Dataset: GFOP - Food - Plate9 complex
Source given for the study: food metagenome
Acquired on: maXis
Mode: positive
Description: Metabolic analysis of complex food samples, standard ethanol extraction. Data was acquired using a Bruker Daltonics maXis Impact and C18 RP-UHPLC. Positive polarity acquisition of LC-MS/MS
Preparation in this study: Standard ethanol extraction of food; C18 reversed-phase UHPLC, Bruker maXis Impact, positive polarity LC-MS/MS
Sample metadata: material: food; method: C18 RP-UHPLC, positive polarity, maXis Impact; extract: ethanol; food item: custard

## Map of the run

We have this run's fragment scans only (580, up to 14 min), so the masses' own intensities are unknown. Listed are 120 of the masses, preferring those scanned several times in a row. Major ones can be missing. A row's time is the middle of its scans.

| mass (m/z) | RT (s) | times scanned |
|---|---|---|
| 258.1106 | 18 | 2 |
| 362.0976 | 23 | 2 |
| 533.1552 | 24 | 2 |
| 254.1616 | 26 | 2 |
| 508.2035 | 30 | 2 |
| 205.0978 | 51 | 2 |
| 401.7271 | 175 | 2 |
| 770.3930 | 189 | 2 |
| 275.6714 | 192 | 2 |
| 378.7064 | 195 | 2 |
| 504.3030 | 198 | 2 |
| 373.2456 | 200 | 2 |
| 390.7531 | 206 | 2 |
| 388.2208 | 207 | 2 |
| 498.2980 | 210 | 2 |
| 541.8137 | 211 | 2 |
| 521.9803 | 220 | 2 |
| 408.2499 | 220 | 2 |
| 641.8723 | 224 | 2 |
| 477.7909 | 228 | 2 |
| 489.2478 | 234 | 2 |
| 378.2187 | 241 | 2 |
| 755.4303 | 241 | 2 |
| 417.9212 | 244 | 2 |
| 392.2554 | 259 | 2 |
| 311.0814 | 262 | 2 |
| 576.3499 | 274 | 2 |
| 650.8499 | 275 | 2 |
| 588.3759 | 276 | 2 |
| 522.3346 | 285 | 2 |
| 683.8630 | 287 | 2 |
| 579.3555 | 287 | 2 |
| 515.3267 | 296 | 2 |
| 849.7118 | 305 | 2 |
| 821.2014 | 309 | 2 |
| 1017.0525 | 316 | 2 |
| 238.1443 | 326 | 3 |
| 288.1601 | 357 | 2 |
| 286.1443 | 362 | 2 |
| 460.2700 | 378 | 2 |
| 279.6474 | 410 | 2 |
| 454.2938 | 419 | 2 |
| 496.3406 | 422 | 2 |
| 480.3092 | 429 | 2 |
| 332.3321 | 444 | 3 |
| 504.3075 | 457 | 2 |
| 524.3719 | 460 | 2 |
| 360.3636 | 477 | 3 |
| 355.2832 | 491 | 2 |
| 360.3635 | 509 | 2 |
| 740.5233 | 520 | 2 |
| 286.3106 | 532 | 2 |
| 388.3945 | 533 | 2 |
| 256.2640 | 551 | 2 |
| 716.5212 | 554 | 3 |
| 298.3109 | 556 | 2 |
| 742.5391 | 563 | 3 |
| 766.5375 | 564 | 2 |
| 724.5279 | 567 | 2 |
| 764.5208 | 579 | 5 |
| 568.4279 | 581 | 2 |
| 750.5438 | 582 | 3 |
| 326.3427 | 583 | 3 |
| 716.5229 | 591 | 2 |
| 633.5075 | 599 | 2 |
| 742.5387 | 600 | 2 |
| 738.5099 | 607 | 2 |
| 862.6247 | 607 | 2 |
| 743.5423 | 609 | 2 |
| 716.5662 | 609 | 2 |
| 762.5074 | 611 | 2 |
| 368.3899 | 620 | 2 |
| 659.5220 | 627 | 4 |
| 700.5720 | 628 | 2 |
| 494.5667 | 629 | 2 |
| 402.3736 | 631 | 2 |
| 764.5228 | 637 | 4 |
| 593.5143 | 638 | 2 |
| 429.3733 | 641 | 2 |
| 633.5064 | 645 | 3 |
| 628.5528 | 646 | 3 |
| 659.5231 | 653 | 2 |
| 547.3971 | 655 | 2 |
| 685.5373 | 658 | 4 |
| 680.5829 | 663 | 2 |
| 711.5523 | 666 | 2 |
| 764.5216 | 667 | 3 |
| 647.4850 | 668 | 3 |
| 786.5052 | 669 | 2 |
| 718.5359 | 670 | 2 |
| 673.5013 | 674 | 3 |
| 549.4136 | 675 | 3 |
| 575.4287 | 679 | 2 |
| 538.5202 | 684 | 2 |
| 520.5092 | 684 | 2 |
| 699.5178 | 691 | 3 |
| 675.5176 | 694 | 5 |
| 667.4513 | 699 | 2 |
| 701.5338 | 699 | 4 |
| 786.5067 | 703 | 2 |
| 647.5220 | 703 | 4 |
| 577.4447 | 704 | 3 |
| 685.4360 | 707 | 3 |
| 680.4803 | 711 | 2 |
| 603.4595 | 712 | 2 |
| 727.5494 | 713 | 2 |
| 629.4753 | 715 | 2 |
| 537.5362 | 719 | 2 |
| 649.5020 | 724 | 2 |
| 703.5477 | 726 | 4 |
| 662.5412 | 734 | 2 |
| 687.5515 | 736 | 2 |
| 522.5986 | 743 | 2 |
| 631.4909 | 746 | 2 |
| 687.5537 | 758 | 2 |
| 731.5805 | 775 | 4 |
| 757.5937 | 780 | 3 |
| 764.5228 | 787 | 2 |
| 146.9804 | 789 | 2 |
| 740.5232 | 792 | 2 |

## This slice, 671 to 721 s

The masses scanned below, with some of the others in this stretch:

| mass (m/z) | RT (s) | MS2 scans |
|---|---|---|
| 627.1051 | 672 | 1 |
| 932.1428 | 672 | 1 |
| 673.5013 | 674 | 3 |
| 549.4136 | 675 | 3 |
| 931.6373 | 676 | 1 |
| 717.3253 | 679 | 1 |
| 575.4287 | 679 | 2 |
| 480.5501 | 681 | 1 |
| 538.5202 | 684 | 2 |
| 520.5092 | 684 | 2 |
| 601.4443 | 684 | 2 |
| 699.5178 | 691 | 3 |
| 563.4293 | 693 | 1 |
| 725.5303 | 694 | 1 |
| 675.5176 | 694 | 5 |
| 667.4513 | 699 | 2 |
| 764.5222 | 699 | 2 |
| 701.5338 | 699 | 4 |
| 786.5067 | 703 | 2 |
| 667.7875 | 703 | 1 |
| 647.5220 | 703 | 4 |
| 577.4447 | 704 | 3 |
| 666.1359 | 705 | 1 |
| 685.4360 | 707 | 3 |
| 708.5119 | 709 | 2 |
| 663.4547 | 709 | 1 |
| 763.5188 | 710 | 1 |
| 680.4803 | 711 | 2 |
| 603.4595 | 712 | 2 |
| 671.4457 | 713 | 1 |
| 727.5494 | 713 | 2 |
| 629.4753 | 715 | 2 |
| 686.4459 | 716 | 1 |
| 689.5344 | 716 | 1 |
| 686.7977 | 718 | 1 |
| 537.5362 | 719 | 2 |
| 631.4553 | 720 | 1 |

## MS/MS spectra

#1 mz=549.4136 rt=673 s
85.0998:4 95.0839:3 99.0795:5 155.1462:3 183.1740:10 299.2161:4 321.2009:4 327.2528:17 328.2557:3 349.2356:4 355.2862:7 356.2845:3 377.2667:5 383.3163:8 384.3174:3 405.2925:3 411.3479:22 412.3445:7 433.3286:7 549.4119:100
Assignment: Best ion formula, uncertain: C31H58NaO6+.
Peaks:
549.4119: precursor
433.3286: C25H46NaO4+
411.3479: C25H47O4+
383.3163: C23H43O4+
377.2667: C21H38NaO4+
355.2862: C21H39O4+
349.2356: C19H34NaO4+
327.2528: C19H35O4+
183.1740: C12H23O+

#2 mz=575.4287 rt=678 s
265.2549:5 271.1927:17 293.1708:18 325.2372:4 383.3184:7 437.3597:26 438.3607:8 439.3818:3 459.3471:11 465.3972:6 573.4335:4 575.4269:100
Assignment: Ion formula C33H60NaO6+; adduct and structure open. This scan alone may not settle the call.

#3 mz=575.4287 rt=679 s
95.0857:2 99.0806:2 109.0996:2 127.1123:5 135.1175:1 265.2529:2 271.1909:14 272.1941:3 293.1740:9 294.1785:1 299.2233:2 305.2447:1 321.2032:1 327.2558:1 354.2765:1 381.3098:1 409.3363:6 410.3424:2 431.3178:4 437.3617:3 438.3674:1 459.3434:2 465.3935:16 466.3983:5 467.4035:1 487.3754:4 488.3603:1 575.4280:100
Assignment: Ion C33H60NaO6+, likely [M+Na]+ of C33H60O6; structure open.
Peaks:
575.4280: precursor
487.3754: C29H52NaO4+ loss of C4H8O2
437.3617: C25H50NaO4+
321.2032: C17H30NaO4+
305.2447: C18H34NaO2+
299.2233: C17H31O4+
293.1740: C15H26NaO4+
271.1909: C15H27O4+
265.2529: C18H33O+
135.1175: C10H15+
127.1123: C8H15O+
99.0806: C6H11O+
95.0857: C7H11+

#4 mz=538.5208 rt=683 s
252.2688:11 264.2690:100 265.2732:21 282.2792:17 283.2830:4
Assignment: Level 3: Cer 18:1;O2/16:0 | C34H67NO3 | [M+H]+. Double-bond positions are not determined.
Peaks:
282.2792: C18H36NO+
264.2690: C18H34N+
252.2688: C17H34N+

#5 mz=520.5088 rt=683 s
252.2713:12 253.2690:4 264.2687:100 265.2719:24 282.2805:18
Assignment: Comes out with scan 4, and the two masses fit one molecule, C34H67NO3, as [M+H]+ there and [M+H-H2O]+ here. Lipid: Cer 18:1;O2/16:0 (C34H67NO3, [M+H-H2O]+).
Peaks:
282.2805: C18H36NO+
264.2687: C18H34N+

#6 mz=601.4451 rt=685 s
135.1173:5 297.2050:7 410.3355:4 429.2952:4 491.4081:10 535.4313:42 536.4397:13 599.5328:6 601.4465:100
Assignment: Ion formula C35H62NaO6+; adduct and structure open. This scan alone may not settle the call.

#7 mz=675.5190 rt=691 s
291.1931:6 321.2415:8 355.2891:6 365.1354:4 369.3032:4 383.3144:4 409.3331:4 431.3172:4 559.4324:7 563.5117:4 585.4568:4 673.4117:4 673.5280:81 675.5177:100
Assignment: Best ion formula, uncertain: C39H72NaO7+. This scan alone may not settle the call.

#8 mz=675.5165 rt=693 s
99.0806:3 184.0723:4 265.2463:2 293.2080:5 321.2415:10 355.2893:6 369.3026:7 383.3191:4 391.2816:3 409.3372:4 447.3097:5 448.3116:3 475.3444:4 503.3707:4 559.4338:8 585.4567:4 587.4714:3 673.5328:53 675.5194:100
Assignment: Best ion formula, uncertain: C39H72NaO7+. This scan alone may not settle the call.

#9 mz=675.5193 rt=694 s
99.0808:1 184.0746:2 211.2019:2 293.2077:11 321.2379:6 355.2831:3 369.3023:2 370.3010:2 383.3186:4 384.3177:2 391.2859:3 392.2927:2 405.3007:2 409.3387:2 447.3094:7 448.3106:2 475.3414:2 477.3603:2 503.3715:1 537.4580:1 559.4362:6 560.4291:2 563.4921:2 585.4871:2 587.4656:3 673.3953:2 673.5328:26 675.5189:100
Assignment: Best ion formula, uncertain: C39H72NaO7+. This scan alone may not settle the call.

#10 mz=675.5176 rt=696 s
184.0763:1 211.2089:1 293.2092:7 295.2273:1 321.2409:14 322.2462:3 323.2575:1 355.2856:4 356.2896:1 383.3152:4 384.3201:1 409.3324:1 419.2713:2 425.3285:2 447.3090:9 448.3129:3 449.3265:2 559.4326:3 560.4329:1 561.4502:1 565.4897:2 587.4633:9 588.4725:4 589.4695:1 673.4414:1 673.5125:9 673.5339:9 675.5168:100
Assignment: Best ion formula, uncertain: C39H72NaO7+.
Peaks:
675.5168: precursor
561.4502: C33H62NaO5+
559.4326: C33H60NaO5+
449.3265: C27H45O5+
447.3090: C25H44NaO5+
425.3285: C25H45O5+
409.3324: C25H45O4+
355.2856: C21H39O4+
323.2575: C18H36NaO3+
321.2409: C18H34NaO3+
295.2273: C18H31O3+
293.2092: C16H30NaO3+

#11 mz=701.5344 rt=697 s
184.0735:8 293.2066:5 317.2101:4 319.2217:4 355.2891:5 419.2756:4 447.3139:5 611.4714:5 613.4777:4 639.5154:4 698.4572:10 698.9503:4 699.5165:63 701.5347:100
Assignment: Best ion formula, uncertain: C41H74NaO7+. This scan alone may not settle the call.

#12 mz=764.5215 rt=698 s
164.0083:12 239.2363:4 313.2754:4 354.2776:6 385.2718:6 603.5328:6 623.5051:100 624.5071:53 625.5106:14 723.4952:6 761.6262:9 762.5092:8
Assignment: [M+H]+ of PE 38:6, C43H74NO8P (rule-based lipid annotation). Sum composition; the individual chains are not resolved.
Peaks:
723.4952: C41H72O8P+ loss of C2H3N
623.5051: C41H67O4+
385.2718: C18H42O6P+
354.2776: C17H41NO4P+
313.2754: C19H37O3+

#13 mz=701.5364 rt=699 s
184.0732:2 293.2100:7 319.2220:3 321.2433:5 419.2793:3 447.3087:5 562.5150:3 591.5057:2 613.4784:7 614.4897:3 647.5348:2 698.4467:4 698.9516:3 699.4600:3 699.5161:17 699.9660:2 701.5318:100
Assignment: Best ion formula, uncertain: C41H74NaO7+. This scan alone may not settle the call.

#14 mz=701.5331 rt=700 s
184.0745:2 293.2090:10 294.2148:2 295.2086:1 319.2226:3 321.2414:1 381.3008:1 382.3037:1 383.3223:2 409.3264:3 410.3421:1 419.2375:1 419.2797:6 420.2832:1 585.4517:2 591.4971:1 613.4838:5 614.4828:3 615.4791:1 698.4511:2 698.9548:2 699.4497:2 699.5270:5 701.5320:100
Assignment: Best ion formula, uncertain: C41H74NaO7+. This scan alone may not settle the call.

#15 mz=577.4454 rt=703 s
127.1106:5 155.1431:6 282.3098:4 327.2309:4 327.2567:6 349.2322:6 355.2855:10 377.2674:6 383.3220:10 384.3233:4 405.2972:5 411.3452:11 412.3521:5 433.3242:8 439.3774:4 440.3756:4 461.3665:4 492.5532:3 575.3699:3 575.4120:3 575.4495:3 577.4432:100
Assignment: Ion formula C33H62NaO6+; adduct and structure open. This scan alone may not settle the call.

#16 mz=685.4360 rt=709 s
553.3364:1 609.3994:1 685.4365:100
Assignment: Best ion formula, uncertain: C42H63NaO4P+. Another ion of the same compound would help confirm this.

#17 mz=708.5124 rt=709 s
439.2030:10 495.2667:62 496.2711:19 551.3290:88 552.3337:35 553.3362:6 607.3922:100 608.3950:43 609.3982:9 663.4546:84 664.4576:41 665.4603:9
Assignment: Losses from the precursor: C2H7N to 663.4546. Candidate ion formulas, none certain: C44H71NO4P+ 0.16.

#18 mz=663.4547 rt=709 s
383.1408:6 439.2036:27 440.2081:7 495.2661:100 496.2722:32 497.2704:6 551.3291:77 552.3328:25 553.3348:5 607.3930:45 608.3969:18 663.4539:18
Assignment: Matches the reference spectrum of Tris(2,4-di-tert-butylphenyl)phosphate. Formula C42H63O4P, ion [M+H]+, structure CC(C)(C)c1ccc(OP(=O)(Oc2ccc(C(C)(C)C)cc2C(C)(C)C)Oc2ccc(C(C)(C)C)cc2C(C)(C)C)c(C(C)(C)C)c1. No standard was run, so an isomer is possible.
Peaks:
663.4539: precursor
607.3930: C38H56O4P+ loss of C4H8
551.3291: C34H48O4P+
495.2661: C30H40O4P+
439.2036: C26H32O4P+
383.1408: C22H24O4P+

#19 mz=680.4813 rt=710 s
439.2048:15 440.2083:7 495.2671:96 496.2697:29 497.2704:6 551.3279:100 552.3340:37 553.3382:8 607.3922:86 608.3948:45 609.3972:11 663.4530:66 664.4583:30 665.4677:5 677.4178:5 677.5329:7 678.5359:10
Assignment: Comes out with scan 18, and together they fit one molecule, C42H63O4P, as [M+H]+ there and [M+NH4]+ here. Likely Tris(2,4-di-tert-butylphenyl)phosphate, CC(C)(C)c1ccc(OP(=O)(Oc2ccc(C(C)(C)C)cc2C(C)(C)C)Oc2ccc(C(C)(C)C)cc2C(C)(C)C)c(C(C)(C)C)c1 (C42H63O4P, [M+NH4]+). Class: Organic phosphoric acids and derivatives.
Ranked candidates for C42H63O4P [M+NH4]+:
0.80 Tris(2,4-di-tert-butylphenyl)phosphate, CC(C)(C)c1ccc(OP(=O)(Oc2ccc(C(C)(C)C)cc2C(C)(C)C)Oc2ccc(C(C)(C)C)cc2C(C)(C)C)c(C(C)(C)C)c1
0.20 something else
Peaks:
663.4530: C42H64O4P+ loss of NH3
607.3922: C38H56O4P+ loss of C4H11N
551.3279: C34H48O4P+
495.2671: C30H40O4P+
439.2048: C26H32O4P+

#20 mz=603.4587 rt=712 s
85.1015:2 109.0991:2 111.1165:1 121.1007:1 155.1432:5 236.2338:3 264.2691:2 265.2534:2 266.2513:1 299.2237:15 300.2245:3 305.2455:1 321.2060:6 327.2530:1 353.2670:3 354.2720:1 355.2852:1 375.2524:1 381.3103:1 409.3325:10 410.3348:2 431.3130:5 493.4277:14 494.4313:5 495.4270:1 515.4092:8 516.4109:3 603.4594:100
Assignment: Ion formula C35H64NaO6+; adduct and structure open. Class: Glycerolipids.
Peaks:
603.4594: precursor
493.4277: C31H57O4+
431.3130: C25H44NaO4+
409.3325: C25H45O4+
375.2524: C21H36NaO4+
355.2852: C21H39O4+
353.2670: C19H38NaO4+
327.2530: C19H35O4+
321.2060: C19H29O4+
305.2455: C18H34NaO2+
265.2534: C18H33O+
155.1432: C10H19O+
121.1007: C9H13+
111.1165: C8H15+
85.1015: C6H13+

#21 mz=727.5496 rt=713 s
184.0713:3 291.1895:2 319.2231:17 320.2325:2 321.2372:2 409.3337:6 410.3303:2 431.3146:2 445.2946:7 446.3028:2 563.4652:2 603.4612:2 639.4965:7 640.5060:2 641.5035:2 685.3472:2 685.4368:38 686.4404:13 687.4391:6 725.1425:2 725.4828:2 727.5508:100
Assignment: Best ion formula, uncertain: C43H76NaO7+.

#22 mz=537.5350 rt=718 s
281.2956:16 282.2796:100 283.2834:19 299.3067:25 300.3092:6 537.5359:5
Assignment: [M+H]+ of C34H68N2O2; a weak lead is N-[2-(hexadecanoylamino)ethyl]hexadecanamide, CCCCCCCCCCCCCCCC(=O)NCCNC(=O)CCCCCCCCCCCCCCC or something close to it. Class: Fatty Acyls.
Peaks:
537.5359: precursor
299.3067: C18H39N2O+
282.2796: C18H36NO+
281.2956: C18H37N2+

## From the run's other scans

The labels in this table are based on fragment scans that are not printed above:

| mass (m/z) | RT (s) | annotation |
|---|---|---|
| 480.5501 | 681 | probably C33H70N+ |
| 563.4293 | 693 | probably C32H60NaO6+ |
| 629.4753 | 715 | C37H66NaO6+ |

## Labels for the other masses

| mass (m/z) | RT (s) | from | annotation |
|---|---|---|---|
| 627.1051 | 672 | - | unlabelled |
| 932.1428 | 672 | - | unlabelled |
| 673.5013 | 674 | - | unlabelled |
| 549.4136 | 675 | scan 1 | tentatively C31H58NaO6+ |
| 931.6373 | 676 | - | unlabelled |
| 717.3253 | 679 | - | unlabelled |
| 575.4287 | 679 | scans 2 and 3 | probably C33H60O6 [M+Na]+ |
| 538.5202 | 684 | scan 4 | Cer 18:1;O2/16:0, C34H67NO3 [M+H]+ |
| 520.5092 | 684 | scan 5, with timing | probably [M+H-H2O]+ of the molecule that gives 538.5202 (Cer 18:1;O2/16:0) |
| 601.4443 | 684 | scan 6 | probably C35H62NaO6+ |
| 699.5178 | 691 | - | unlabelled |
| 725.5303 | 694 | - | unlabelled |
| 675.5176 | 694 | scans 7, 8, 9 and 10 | tentatively C39H72NaO7+ |
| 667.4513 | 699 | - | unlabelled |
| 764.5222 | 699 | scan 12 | PE 38:6, C43H74NO8P [M+H]+ |
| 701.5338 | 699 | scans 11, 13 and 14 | tentatively C41H74NaO7+ |
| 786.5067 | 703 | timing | probably [M+Na]+ of the molecule that gives 764.5222 (PE 38:6) |
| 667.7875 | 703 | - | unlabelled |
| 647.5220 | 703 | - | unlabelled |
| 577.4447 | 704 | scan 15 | probably C33H62NaO6+ |
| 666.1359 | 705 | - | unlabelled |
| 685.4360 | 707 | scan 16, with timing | probably [M+Na]+ of the molecule that gives 663.4547 (putatively Tris(2,4-di-tert-butylphenyl)phosphate), usually a lab contaminant |
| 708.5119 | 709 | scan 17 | unlabelled |
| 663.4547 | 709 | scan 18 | putatively Tris(2,4-di-tert-butylphenyl)phosphate, C42H63O4P [M+H]+, usually a lab contaminant |
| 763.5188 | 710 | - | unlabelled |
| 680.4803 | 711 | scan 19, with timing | probably [M+NH4]+ of the molecule that gives 663.4547 (putatively Tris(2,4-di-tert-butylphenyl)phosphate), usually a lab contaminant |
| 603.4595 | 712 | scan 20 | C35H64NaO6+ |
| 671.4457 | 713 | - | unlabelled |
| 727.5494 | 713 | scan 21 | tentatively C43H76NaO7+ |
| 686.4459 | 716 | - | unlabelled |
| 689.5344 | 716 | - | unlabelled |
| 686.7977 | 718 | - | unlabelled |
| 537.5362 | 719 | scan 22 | tentatively N-[2-(hexadecanoylamino)ethyl]hexadecanamide or an isomer, C34H68N2O2 [M+H]+, usually a lab contaminant |
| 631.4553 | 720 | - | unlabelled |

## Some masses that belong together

- At 684 s, 2 masses probably come from one molecule, Cer 18:1;O2/16:0 (C34H67NO3): 538.5202 [M+H]+ and 520.5092 [M+H-H2O]+.
- At 699 s, 2 masses probably come from one molecule, PE 38:6 (C43H74NO8P): 764.5222 [M+H]+ and 786.5067 [M+Na]+.
- At 709 s, 3 masses probably come from one molecule, putatively Tris(2,4-di-tert-butylphenyl)phosphate (C42H63O4P), usually a lab contaminant: 663.4547 [M+H]+, 685.4360 [M+Na]+ and 680.4803 [M+NH4]+.